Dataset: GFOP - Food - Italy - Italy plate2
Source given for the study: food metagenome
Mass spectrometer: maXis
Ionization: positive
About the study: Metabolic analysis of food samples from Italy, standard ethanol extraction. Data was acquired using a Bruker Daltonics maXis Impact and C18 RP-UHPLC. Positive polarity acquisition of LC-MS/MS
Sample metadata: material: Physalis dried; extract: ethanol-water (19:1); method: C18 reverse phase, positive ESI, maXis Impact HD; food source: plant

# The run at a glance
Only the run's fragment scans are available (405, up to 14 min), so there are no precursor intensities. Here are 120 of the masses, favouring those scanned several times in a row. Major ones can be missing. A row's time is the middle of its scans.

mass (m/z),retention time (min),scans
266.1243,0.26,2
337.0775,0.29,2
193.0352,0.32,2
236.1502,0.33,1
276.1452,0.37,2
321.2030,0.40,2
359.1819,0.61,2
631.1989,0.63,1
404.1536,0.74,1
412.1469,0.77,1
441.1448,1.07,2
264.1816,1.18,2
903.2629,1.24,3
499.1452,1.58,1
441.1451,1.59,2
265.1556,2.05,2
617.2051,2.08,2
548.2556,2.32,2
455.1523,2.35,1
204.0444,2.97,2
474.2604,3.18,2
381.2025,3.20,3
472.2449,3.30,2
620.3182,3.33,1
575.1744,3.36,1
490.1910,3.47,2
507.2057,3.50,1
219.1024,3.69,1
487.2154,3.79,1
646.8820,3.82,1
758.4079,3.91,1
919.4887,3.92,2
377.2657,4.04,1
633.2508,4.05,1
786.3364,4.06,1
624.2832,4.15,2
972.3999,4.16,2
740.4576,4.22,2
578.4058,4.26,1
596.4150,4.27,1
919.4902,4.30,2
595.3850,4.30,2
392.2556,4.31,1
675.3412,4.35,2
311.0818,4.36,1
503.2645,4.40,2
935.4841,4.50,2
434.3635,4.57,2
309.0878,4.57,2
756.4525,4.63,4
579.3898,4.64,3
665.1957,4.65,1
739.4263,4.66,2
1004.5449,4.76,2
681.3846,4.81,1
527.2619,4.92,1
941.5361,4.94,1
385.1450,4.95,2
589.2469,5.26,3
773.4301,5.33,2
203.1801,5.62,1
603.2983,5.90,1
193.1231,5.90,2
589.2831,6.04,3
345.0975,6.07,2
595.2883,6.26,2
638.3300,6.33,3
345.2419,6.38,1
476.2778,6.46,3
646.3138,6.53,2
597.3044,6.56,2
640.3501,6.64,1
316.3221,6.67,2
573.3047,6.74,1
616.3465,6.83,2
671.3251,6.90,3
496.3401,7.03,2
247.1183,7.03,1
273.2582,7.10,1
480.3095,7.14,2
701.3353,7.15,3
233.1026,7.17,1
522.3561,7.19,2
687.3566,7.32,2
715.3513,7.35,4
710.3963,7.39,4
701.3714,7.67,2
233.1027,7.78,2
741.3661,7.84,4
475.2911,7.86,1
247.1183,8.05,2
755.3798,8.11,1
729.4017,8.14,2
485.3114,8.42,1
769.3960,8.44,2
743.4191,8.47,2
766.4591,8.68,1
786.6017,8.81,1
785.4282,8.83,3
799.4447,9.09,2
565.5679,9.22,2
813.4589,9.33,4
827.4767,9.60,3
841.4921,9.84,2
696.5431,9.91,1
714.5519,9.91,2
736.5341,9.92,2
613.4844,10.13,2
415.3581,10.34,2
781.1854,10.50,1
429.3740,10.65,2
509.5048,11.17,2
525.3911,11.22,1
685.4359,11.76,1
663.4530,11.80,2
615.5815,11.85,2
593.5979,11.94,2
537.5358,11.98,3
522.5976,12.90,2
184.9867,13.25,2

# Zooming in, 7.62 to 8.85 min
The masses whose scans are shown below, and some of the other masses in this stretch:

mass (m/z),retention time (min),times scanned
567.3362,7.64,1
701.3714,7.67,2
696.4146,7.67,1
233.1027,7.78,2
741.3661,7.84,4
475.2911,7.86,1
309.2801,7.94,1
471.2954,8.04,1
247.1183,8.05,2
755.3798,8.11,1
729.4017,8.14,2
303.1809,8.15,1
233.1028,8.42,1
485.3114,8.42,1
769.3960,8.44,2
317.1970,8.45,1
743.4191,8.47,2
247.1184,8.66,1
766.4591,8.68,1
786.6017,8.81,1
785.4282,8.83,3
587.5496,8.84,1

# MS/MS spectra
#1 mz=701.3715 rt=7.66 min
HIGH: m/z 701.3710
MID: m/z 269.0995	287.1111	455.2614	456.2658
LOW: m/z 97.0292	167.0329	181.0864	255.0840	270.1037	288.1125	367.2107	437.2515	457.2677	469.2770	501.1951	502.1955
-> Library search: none. Candidate ion formulas, none certain: C41H48F3N4O3+, score 0.48.

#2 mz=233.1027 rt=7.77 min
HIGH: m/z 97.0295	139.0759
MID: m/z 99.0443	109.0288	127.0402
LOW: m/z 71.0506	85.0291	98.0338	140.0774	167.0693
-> Ion formula probably C10H17O6+. This spectrum alone may not be enough to confirm it.
Peak assignments: 97.0295 C5H5O2+ | 99.0443 C5H7O2+ | 109.0288 C6H5O2+ | 127.0402 C6H7O3+ | 139.0759 C8H11O2+ (loss of C2H6O4)
Chance of each structure for C10H18O7 [M+H-H2O]+: 5% CC(C)C(=O)OC1C(CO)OC(O)C(O)C1O | 3% CCCC(=O)OC(C(O)C=O)C(O)C(O)CO | 3% CC(C)C(=O)OCC(O)C(O)C(O)C(O)C=O | 3% CC(C)C(=O)OC1C(O)C(O)OC(CO)C1O (in silico) | 86% something else

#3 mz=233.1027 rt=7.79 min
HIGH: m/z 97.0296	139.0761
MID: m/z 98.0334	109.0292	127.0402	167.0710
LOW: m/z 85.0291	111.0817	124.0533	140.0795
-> Ion formula probably C10H17O6+. This spectrum alone may not be enough to confirm it.
Peak assignments: 97.0296 C5H5O2+ | 109.0292 C6H5O2+ | 127.0402 C6H7O3+ | 139.0761 C8H11O2+ (loss of C2H6O4) | 167.0710 C9H11O3+
Chance of each structure for C10H18O7 [M+H-H2O]+: 5% CC(C)C(=O)OC1C(CO)OC(O)C(O)C1O | 3% CCCC(=O)OC(C(O)C=O)C(O)C(O)CO | 3% CC(C)C(=O)OCC(O)C(O)C(O)C(O)C=O | 3% CC(C)C(=O)OC1C(O)C(O)OC(CO)C1O (in silico) | 86% something else

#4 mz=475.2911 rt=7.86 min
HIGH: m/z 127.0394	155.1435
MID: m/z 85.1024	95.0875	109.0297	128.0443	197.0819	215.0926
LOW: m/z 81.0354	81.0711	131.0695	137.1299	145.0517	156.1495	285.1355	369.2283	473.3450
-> Likely formula C24H42O9 ([M+H]+, ion C24H43O9+). Class: Saccharolipids.
Peak assignments: 85.1024 C6H13+ | 109.0297 C6H5O2+ | 127.0394 C6H7O3+ | 155.1435 C10H19O+ | 197.0819 C10H13O4+ | 215.0926 C10H15O5+ | 285.1355 C14H21O6+ | 369.2283 C20H33O6+
Chance of each structure for C24H42O9 [M+H]+: 12% CCCCCCCCCC(=O)OC1C(OC(=O)C(C)C)C(O)OC(CO)C1OC(=O)C(C)C | 3% CC(C)CCCCCCC(=O)OC1C(OC(=O)C(C)C)C(O)OC(CO)C1OC(=O)C(C)C | 85% something else

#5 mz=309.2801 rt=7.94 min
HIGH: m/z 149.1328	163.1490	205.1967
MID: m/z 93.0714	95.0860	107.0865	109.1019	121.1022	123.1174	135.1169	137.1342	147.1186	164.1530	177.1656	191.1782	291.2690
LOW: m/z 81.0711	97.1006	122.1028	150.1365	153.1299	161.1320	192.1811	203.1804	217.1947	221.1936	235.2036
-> Tentatively Sclareol, C=CC(C)(O)CCC1C(C)(O)CCC2C(C)(C)CCCC21C (C20H36O2, [M+H]+). Class: Prenol lipids.
Peak assignments: 81.0711 C6H9+ | 93.0714 C7H9+ | 95.0860 C7H11+ | 107.0865 C8H11+ | 109.1019 C8H13+ | 121.1022 C9H13+ | 123.1174 C9H15+ | 135.1169 C10H15+ | 137.1342 C10H17+ | 147.1186 C11H15+ | 149.1328 C11H17+ | 163.1490 C12H19+ | 177.1656 C13H21+ | 205.1967 C15H25+ | 291.2690 C20H35O+ (loss of H2O)
Chance of each structure for C20H36O2 [M+H]+: 57% Sclareol, C=CC(C)(O)CCC1C(C)(O)CCC2C(C)(C)CCCC21C | 4% CC1(CCO)CCC2C(C)(CCC3C(C)(C)CCCC32C)O1 | 4% CC(O)C1(C)CCC2C(C)(CCC3C(C)(C)CCCC32C)O1 (in silico) | 35% something else

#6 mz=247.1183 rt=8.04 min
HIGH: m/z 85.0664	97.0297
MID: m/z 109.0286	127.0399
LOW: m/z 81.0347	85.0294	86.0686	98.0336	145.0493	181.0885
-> The ion is C11H19O6+.
Peak assignments: 97.0297 C5H5O2+ | 109.0286 C6H5O2+ | 127.0399 C6H7O3+

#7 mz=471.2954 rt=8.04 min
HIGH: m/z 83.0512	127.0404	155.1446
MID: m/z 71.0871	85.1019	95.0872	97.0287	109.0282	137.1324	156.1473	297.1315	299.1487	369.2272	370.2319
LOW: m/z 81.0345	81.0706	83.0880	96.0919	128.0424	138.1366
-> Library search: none. No confident formula. Low-mass fragments fit 155.1446 C10H19O+, 127.0404 C6H7O3+, 85.1019 C6H13+.

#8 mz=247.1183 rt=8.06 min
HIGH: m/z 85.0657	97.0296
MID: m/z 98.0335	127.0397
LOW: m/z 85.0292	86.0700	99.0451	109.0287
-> The ion is C11H19O6+.
Peak assignments: 85.0657 C5H9O+ | 97.0296 C5H5O2+ | 109.0287 C6H5O2+ | 127.0397 C6H7O3+

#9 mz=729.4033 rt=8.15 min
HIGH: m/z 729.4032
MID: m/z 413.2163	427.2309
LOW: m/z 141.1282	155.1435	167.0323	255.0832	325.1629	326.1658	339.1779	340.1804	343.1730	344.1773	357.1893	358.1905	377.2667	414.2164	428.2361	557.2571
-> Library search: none. No confident formula. Low-mass fragments fit 141.1282 C9H17O+.

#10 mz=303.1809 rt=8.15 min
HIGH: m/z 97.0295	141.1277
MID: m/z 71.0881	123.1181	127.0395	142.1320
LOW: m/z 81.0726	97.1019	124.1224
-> The ion is C15H27O6+.
Peak assignments: 97.0295 C5H5O2+ | 97.1019 C7H13+ | 123.1181 C9H15+ | 127.0395 C6H7O3+ | 141.1277 C9H17O+

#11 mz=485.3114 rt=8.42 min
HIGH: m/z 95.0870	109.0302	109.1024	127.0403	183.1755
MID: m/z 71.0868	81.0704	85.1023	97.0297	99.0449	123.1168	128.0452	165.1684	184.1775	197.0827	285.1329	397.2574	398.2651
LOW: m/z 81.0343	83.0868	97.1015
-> Ion formula probably C26H45O8+.
Peak assignments: 71.0868 C5H11+ | 81.0343 C5H5O+ | 81.0704 C6H9+ | 83.0868 C6H11+ | 85.1023 C6H13+ | 95.0870 C7H11+ | 97.0297 C5H5O2+ | 97.1015 C7H13+ | 99.0449 C5H7O2+ | 109.1024 C8H13+ | 123.1168 C9H15+ | 127.0403 C6H7O3+ | 183.1755 C12H23O+ | 197.0827 C10H13O4+

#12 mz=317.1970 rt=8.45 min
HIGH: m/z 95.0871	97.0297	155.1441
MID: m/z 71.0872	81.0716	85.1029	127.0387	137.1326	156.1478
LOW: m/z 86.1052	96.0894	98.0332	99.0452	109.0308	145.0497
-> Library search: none. Candidate ion formulas, none certain: C16H29O6+, score 0.57. If right, neutral C16H28O6, [M+H]+. Assuming C16H29O6+: fragments: 155.1441 C10H19O+, 145.0497 C6H9O4+, 137.1326 C10H17+, 127.0387 C6H7O3+, 97.0297 C5H5O2+. Mass differences fit C6H10O5 to 155.1441.

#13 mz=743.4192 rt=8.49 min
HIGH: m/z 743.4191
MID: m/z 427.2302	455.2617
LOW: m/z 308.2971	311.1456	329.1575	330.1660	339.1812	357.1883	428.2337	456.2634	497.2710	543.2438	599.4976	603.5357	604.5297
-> Ion formula probably C36H64NaO14+.

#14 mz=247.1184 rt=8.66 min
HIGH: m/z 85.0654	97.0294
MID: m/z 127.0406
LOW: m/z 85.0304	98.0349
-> Likely formula C11H18O6 ([M+H]+, ion C11H19O6+).
Peak assignments: 85.0654 C5H9O+ | 97.0294 C5H5O2+ | 127.0406 C6H7O3+

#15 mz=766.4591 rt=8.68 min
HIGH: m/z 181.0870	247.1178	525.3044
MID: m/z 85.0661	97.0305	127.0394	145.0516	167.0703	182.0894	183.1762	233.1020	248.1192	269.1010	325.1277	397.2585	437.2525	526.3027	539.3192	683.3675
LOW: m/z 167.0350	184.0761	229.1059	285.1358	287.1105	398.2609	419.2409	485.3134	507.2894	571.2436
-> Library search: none. No confident formula. Low-mass fragments fit 145.0516 C7H5N4+, 85.0661 C5H9O+.

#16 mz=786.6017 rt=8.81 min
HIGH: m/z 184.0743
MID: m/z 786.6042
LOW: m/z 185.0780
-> Fragments are those of a phosphatidylcholine. Mass fits PC 36:2, C44H84NO8P, as [M+H]+. Sum composition; the individual chains are not resolved.
Peak assignments: 184.0743 C5H15NO4P+ | 786.6042 precursor

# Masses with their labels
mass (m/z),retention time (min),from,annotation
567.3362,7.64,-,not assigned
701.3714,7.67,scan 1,not assigned
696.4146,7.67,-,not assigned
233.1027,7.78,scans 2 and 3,tentatively C10H17O6+
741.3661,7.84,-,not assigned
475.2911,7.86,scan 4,probably C24H42O9 [M+H]+
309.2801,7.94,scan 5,"tentatively Sclareol, C20H36O2 [M+H]+"
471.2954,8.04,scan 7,not assigned
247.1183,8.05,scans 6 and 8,C11H19O6+
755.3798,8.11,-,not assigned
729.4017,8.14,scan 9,not assigned
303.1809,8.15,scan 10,C15H27O6+
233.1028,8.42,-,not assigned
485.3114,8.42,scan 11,tentatively C26H45O8+
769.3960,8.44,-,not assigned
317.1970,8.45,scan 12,not assigned
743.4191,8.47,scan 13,tentatively C36H64NaO14+
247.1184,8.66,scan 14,probably C11H18O6 [M+H]+
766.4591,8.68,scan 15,not assigned
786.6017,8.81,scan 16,"PC 36:2, C44H84NO8P [M+H]+"
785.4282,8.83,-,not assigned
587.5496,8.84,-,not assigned